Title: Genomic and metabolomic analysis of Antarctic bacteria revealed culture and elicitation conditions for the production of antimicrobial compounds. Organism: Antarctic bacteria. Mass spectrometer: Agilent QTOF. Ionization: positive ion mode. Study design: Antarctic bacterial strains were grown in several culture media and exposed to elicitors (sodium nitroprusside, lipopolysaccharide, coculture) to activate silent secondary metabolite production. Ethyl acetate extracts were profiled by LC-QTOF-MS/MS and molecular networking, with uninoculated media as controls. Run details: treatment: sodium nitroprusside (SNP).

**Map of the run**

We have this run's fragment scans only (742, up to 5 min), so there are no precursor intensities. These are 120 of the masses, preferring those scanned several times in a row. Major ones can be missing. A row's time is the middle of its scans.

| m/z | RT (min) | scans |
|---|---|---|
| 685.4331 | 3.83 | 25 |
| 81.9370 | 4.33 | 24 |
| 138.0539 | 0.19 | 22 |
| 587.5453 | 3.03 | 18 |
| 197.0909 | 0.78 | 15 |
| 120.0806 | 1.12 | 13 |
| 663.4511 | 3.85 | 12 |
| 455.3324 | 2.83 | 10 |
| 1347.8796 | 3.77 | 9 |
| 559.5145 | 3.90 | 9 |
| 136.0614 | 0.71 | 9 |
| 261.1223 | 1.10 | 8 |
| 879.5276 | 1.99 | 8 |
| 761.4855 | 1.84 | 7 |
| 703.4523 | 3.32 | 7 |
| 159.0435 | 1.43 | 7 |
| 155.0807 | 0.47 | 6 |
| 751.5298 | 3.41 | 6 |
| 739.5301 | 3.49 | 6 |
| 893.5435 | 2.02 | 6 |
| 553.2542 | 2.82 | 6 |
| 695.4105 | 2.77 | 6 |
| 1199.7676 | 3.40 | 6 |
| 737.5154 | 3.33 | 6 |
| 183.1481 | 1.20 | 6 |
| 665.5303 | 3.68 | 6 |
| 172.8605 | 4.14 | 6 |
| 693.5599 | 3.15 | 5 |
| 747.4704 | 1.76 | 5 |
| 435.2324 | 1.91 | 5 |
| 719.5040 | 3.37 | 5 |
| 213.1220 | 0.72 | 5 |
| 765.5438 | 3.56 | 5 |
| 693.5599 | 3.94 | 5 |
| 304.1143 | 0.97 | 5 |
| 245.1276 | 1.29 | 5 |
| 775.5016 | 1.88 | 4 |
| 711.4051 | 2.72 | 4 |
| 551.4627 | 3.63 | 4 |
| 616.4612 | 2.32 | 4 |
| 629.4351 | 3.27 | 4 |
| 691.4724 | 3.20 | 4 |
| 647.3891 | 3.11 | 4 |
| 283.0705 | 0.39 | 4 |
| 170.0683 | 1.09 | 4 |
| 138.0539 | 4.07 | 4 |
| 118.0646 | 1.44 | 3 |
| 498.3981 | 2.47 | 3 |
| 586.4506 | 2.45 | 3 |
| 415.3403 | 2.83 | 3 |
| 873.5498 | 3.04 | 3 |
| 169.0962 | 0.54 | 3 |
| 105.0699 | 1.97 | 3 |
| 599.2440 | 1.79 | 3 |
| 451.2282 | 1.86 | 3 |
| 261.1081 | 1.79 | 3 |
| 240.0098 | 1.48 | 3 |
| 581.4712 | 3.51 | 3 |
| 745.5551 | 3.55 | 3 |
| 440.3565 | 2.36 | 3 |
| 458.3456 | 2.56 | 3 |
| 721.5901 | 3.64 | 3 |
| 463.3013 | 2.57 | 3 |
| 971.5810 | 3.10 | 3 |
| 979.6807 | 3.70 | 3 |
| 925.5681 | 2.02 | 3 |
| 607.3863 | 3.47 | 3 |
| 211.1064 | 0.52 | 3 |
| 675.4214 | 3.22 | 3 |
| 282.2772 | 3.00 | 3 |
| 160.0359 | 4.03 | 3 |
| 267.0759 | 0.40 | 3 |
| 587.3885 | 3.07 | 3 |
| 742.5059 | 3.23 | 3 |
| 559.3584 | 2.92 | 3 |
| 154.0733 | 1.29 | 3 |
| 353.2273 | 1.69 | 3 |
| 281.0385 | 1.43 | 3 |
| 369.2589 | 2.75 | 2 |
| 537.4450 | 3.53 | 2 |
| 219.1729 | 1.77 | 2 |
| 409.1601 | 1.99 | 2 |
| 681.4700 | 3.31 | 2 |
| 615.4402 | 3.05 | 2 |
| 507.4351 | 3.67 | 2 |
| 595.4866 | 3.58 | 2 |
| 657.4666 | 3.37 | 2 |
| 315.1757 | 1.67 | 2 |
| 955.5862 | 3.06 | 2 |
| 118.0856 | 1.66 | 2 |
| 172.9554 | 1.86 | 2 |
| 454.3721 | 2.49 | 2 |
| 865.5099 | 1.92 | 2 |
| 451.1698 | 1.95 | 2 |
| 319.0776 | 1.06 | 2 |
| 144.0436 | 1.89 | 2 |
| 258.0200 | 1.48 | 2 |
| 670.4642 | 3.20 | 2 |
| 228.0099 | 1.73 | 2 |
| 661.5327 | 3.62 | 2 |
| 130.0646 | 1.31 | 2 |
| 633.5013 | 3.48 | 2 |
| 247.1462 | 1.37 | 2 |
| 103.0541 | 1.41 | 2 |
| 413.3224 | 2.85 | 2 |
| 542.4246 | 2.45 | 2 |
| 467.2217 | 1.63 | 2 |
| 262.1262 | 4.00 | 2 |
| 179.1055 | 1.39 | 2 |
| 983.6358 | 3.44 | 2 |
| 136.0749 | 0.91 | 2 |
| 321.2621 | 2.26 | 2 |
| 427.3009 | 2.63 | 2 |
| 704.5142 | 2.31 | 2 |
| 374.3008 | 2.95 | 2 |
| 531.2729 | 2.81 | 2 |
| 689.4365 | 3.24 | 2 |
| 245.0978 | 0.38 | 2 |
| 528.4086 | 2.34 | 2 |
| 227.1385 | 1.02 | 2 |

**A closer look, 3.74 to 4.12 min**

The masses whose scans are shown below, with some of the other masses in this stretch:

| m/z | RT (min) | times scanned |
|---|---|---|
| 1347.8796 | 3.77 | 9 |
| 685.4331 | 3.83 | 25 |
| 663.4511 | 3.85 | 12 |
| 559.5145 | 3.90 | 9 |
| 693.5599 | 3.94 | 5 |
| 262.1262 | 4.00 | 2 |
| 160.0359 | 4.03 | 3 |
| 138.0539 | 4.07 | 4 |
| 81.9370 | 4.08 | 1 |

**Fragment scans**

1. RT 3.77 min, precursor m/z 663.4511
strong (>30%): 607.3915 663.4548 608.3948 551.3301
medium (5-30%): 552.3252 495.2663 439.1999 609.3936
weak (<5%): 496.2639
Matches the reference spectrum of Tris(2,4-di-tert-butylphenyl)phosphate. Formula C42H63O4P, ion [M+H]+, structure CC(C)(C)c1ccc(OP(=O)(Oc2ccc(C(C)(C)C)cc2C(C)(C)C)Oc2ccc(C(C)(C)C)cc2C(C)(C)C)c(C(C)(C)C)c1. Belongs to Organic acids and derivatives > Organic phosphoric acids and derivatives.
Assigned peaks: 439.1999 C26H32O4P+ | 495.2663 C30H40O4P+ | 551.3301 C34H48O4P+ | 607.3915 C38H56O4P+ (loss of C4H8) | 663.4548 C42H64O4P+ (precursor)

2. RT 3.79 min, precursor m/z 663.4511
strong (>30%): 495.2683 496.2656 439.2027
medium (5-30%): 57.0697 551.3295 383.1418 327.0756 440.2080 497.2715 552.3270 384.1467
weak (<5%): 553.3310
[M+H]+ of C42H63O4P, probably Tris(2,4-di-tert-butylphenyl)phosphate, CC(C)(C)c1ccc(OP(=O)(Oc2ccc(C(C)(C)C)cc2C(C)(C)C)Oc2ccc(C(C)(C)C)cc2C(C)(C)C)c(C(C)(C)C)c1. Class: Organic phosphoric acids and derivatives.
Assigned peaks: 57.0697 C4H9+ (piece *C(C)(C)C) | 327.0756 C18H16O4P+ | 383.1418 C22H24O4P+ | 439.2027 C26H32O4P+ | 495.2683 C30H40O4P+ | 551.3295 C34H48O4P+
Structure candidates for C42H63O4P [M+H]+, most likely first: Tris(2,4-di-tert-butylphenyl)phosphate, CC(C)(C)c1ccc(OP(=O)(Oc2ccc(C(C)(C)C)cc2C(C)(C)C)Oc2ccc(C(C)(C)C)cc2C(C)(C)C)c(C(C)(C)C)c1, p=0.82 | something else, p=0.18

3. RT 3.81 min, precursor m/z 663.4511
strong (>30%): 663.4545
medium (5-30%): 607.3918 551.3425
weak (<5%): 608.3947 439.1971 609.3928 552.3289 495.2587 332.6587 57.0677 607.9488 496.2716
Ion formula C42H64O4P+; adduct and structure open. A better scan would help confirm this.

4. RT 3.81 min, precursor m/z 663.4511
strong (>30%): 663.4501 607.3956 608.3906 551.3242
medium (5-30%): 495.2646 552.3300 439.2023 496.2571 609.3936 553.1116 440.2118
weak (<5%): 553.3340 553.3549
Ion formula C42H64O4P+; adduct and structure open. A better scan would help confirm this.

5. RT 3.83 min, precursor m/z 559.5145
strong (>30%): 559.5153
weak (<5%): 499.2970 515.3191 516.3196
Ion formula C34H68N2NaO2+; adduct and structure open. This ion alone may not settle the call.

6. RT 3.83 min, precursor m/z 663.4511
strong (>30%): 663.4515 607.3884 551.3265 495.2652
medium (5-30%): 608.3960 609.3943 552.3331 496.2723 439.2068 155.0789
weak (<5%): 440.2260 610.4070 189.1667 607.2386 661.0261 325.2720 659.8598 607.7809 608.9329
C42H63O4P, [M+H]+: Tris(2,4-di-tert-butylphenyl)phosphate or an isomer (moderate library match). CC(C)(C)c1ccc(OP(=O)(Oc2ccc(C(C)(C)C)cc2C(C)(C)C)Oc2ccc(C(C)(C)C)cc2C(C)(C)C)c(C(C)(C)C)c1. Class: Organic acids and derivatives / Organic phosphoric acids and derivatives.
Assigned peaks: 495.2652 C30H40O4P+ | 551.3265 C34H48O4P+ | 607.3884 C38H56O4P+ (loss of C4H8) | 663.4515 C42H64O4P+ (precursor)

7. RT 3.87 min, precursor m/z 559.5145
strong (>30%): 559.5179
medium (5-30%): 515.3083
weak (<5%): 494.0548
Ion formula C34H68N2NaO2+; adduct and structure open. This ion alone may not settle the call.

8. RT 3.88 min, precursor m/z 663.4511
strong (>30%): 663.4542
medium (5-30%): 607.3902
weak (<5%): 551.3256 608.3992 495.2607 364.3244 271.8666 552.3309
[M+H]+ of C42H63O4P, probably Tris(2,4-di-tert-butylphenyl)phosphate, CC(C)(C)c1ccc(OP(=O)(Oc2ccc(C(C)(C)C)cc2C(C)(C)C)Oc2ccc(C(C)(C)C)cc2C(C)(C)C)c(C(C)(C)C)c1. Class: Organic phosphoric acids and derivatives.
Assigned peaks: 495.2607 C30H40O4P+ | 551.3256 C34H48O4P+ | 607.3902 C38H56O4P+ (loss of C4H8) | 663.4542 C42H64O4P+ (precursor)
Structure candidates for C42H63O4P [M+H]+, most likely first: Tris(2,4-di-tert-butylphenyl)phosphate, CC(C)(C)c1ccc(OP(=O)(Oc2ccc(C(C)(C)C)cc2C(C)(C)C)Oc2ccc(C(C)(C)C)cc2C(C)(C)C)c(C(C)(C)C)c1, p=0.87 | something else, p=0.13

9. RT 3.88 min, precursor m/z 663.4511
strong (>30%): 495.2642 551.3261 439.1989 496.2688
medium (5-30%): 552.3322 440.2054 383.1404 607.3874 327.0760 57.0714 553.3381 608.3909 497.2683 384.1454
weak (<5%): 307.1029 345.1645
Tris(2,4-di-tert-butylphenyl)phosphate, C42H63O4P, [M+H]+, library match (level 2). SMILES CC(C)(C)c1ccc(OP(=O)(Oc2ccc(C(C)(C)C)cc2C(C)(C)C)Oc2ccc(C(C)(C)C)cc2C(C)(C)C)c(C(C)(C)C)c1. Compound class: Organic phosphoric acids and derivatives.
Assigned peaks: 383.1404 C22H24O4P+ | 495.2642 C30H40O4P+ | 551.3261 C34H48O4P+ | 607.3874 C38H56O4P+ (loss of C4H8)

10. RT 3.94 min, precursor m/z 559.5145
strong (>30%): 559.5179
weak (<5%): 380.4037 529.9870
[M+Na]+ of C34H68N2O2; a weak lead is N-[2-(hexadecanoylamino)ethyl]hexadecanamide, CCCCCCCCCCCCCCCC(=O)NCCNC(=O)CCCCCCCCCCCCCCC or something close to it. Class: Fatty Acyls. This ion alone may not settle the call.

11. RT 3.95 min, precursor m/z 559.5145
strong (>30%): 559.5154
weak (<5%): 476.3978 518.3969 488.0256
Ion formula C34H68N2NaO2+; adduct and structure open. This ion alone may not settle the call.

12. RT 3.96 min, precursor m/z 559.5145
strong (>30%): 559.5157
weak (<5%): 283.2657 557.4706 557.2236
Ion formula C34H68N2NaO2+; adduct and structure open. This ion alone may not settle the call.

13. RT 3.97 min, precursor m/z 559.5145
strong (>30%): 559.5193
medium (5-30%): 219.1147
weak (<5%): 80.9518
Ion formula C34H68N2NaO2+; adduct and structure open. This ion alone may not settle the call.

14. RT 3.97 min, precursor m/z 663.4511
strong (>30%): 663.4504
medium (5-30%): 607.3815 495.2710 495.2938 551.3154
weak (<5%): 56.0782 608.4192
Ion formula C42H64O4P+; adduct and structure open. A better scan would help confirm this.

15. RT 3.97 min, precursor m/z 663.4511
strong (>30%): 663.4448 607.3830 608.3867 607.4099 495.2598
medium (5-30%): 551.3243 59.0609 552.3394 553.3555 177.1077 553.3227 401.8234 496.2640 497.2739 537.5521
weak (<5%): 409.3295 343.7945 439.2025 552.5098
[M+H]+ of C42H63O4P; best candidate, uncertain: Tris(2,4-di-tert-butylphenyl)phosphate, CC(C)(C)c1ccc(OP(=O)(Oc2ccc(C(C)(C)C)cc2C(C)(C)C)Oc2ccc(C(C)(C)C)cc2C(C)(C)C)c(C(C)(C)C)c1.

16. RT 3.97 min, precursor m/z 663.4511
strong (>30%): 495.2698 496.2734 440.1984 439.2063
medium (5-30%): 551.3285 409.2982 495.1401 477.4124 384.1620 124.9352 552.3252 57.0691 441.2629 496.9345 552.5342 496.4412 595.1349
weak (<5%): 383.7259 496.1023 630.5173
[M+H]+ of C42H63O4P; best candidate, uncertain: Tris(2,4-di-tert-butylphenyl)phosphate, CC(C)(C)c1ccc(OP(=O)(Oc2ccc(C(C)(C)C)cc2C(C)(C)C)Oc2ccc(C(C)(C)C)cc2C(C)(C)C)c(C(C)(C)C)c1.

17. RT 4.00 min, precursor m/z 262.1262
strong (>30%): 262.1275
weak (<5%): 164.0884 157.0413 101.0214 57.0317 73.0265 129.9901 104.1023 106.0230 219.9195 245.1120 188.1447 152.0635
Ion formula probably C11H20NO6+. A better scan would help confirm this.

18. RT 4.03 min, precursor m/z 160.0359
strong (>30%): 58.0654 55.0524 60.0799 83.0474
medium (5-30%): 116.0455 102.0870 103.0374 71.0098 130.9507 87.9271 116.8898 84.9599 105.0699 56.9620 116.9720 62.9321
Ion formula probably C7H7NNaO2+. A better scan would help confirm this. Some main peaks are unassigned, so the spectrum may be mixed.

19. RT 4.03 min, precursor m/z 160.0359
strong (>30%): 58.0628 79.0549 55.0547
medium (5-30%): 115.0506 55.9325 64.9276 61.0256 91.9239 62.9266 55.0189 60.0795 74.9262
Ion formula probably C7H7NNaO2+. A better scan would help confirm this. Some main peaks are unassigned, so the spectrum may be mixed.

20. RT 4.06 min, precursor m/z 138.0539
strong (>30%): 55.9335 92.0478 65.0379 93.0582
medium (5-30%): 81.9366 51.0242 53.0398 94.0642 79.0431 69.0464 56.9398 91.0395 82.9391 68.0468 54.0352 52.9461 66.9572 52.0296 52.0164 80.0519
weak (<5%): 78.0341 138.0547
Ion formula C7H8NO2+; adduct and structure open. Class: Pyridines and derivatives.
Assigned peaks: 51.0242 C4H3+ (loss of C3H5NO2) | 52.0164 C3H2N+ (loss of C4H6O2) | 53.0398 C4H5+ (loss of C3H3NO2) | 54.0352 C3H4N+ (loss of C4H4O2) | 65.0379 C5H5+ (loss of C2H3NO2) | 78.0341 C5H4N+ (loss of C2H4O2) | 92.0478 C6H6N+ (loss of CH2O2) | 94.0642 C6H8N+ (loss of CO2) | 138.0547 C7H8NO2+ (precursor)

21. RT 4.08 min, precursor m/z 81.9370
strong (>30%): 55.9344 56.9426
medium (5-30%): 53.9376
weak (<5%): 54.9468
Likely inorganic or metal-containing ion.

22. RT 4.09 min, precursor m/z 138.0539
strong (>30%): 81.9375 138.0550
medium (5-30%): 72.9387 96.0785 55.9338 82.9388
Ion formula C7H8NO2+; adduct and structure open. A better scan would help confirm this. Some main peaks are unassigned, so the spectrum may be mixed.

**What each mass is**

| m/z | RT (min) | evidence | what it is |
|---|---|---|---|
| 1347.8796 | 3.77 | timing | probably [2M+Na]+ of the molecule that gives 663.4511 (putatively Tris(2,4-di-tert-butylphenyl)phosphate), usually a lab contaminant |
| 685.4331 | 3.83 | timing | probably [M+Na]+ of the molecule that gives 663.4511 (putatively Tris(2,4-di-tert-butylphenyl)phosphate), usually a lab contaminant |
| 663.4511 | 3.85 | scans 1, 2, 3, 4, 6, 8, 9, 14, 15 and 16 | putatively Tris(2,4-di-tert-butylphenyl)phosphate, C42H63O4P [M+H]+, usually a lab contaminant |
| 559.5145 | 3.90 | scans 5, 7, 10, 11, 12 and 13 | tentatively N-[2-(hexadecanoylamino)ethyl]hexadecanamide or an isomer, C34H68N2O2 [M+Na]+, usually a lab contaminant |
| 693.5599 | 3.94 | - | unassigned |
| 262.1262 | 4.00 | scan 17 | tentatively C11H20NO6+ |
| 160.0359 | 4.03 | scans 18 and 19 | tentatively C7H7NNaO2+ (the spectrum may be mixed) |
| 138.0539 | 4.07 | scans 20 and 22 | C7H8NO2+ |
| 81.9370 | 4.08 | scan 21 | probably an inorganic or metal-containing ion |

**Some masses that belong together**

- At 3.85 min, 3 masses probably come from one molecule, putatively Tris(2,4-di-tert-butylphenyl)phosphate (C42H63O4P), usually a lab contaminant: 663.4511 [M+H]+, 685.4331 [M+Na]+ and 1347.8796 [2M+Na]+.